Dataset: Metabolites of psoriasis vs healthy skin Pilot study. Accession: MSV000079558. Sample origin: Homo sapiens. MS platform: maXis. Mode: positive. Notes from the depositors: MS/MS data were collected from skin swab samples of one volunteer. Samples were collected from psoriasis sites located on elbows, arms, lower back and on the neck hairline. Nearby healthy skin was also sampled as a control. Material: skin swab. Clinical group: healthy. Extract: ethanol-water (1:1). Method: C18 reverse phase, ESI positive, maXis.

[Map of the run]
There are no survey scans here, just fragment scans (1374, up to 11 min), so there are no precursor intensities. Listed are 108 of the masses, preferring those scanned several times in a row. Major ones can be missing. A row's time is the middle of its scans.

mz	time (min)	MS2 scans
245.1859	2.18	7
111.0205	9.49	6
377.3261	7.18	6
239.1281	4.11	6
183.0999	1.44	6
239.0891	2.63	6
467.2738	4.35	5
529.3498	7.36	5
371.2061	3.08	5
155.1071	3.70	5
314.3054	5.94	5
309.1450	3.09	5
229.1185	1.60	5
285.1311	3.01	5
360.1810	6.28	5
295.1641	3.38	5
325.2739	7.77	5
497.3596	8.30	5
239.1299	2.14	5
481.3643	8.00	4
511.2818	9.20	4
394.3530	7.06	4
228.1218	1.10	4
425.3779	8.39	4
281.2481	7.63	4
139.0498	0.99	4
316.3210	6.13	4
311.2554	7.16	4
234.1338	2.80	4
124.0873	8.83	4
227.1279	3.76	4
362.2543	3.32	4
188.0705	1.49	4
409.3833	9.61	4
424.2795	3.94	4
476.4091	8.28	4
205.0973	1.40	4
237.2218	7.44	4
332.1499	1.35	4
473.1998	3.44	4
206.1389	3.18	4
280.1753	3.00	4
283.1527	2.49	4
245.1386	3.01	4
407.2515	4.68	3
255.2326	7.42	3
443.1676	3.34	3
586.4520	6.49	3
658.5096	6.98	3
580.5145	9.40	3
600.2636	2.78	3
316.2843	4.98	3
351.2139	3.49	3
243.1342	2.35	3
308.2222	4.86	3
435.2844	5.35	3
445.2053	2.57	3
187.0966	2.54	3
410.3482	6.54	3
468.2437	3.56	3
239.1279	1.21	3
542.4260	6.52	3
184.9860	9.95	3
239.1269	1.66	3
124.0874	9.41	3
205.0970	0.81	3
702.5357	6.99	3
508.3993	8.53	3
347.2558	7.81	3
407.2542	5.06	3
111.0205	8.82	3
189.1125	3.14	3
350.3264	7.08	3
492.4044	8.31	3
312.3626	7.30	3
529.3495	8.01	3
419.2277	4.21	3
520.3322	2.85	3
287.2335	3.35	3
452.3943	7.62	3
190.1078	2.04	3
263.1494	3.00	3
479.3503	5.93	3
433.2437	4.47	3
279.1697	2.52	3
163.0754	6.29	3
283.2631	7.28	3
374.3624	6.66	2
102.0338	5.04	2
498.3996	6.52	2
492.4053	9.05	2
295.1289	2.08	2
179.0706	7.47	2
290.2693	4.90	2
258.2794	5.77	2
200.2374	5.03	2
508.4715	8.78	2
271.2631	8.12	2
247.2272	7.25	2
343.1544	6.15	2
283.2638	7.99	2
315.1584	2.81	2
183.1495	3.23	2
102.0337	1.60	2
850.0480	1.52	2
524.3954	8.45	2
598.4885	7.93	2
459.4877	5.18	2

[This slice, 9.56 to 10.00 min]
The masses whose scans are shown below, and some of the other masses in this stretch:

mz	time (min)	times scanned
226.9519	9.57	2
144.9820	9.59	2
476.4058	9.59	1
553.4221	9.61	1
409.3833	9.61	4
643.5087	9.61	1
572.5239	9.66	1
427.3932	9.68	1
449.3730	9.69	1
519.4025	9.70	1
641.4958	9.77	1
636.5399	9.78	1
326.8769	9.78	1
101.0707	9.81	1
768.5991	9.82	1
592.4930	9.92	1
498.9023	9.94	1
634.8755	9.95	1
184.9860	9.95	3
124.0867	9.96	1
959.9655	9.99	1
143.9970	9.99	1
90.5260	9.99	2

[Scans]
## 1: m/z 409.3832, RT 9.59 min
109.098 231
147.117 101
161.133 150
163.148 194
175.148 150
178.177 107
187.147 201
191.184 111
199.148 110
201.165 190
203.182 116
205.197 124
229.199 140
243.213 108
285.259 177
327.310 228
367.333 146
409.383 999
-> Ion formula probably C30H49+.

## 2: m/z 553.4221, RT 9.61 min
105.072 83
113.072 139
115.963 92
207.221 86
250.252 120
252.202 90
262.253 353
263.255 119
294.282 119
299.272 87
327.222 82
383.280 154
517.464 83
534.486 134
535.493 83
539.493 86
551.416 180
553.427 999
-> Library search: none. Formula: undetermined.

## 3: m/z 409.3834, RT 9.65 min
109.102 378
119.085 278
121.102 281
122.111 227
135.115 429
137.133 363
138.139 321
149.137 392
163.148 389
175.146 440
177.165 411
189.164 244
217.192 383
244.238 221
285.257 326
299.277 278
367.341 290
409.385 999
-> Ion formula C30H49+; adduct and structure open. This ion alone may not settle the call. Some main peaks are unassigned, so the spectrum may be mixed.

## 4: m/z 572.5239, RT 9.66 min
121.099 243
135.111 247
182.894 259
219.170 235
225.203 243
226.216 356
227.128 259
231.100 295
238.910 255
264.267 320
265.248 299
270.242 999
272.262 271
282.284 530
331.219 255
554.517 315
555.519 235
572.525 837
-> Ion formula probably C34H70NO5+. Some main peaks are unassigned, so the spectrum may be mixed.

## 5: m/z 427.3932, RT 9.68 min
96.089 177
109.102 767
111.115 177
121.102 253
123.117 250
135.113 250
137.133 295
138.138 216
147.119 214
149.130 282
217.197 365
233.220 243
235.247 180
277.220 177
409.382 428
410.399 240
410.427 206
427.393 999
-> Ion formula C30H51O+; adduct and structure open. Some main peaks are unassigned, so the spectrum may be mixed.

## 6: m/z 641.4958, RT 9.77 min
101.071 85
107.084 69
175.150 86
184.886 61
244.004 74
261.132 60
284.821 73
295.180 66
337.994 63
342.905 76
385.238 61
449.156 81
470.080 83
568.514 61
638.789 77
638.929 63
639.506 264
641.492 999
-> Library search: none. Formula: undetermined. Small ions: 101.071 C4H9N2O+.

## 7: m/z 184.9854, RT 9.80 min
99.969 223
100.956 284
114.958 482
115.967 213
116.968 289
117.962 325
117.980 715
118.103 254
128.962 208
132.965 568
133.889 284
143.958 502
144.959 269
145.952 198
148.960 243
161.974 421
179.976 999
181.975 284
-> Likely inorganic or metal-containing ion. Estimated probability 0.65.

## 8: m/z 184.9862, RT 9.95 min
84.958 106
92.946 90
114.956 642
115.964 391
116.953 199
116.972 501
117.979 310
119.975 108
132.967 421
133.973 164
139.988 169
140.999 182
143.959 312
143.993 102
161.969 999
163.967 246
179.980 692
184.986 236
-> Likely inorganic or metal-containing ion. Estimated probability 0.65.

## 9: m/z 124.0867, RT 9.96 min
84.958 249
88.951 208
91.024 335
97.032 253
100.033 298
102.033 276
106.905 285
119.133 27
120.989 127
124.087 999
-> Ion formula probably C6H10N3+. Possibly formed in the source.

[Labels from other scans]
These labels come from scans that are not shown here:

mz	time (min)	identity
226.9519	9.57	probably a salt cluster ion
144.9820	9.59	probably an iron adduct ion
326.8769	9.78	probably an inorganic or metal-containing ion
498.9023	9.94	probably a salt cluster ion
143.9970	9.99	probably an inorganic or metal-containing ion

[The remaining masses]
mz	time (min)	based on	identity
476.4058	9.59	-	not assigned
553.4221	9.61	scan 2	not assigned
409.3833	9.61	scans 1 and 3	tentatively C30H49+
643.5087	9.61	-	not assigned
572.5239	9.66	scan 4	tentatively C34H70NO5+ (the spectrum may be mixed)
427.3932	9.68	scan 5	probably C30H51O+ (the spectrum may be mixed)
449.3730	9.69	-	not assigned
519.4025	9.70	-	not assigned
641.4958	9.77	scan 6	not assigned
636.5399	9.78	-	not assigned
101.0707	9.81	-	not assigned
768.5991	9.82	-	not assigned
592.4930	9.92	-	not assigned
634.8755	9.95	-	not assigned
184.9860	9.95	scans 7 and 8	probably an inorganic or metal-containing ion
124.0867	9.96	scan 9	tentatively C6H10N3+
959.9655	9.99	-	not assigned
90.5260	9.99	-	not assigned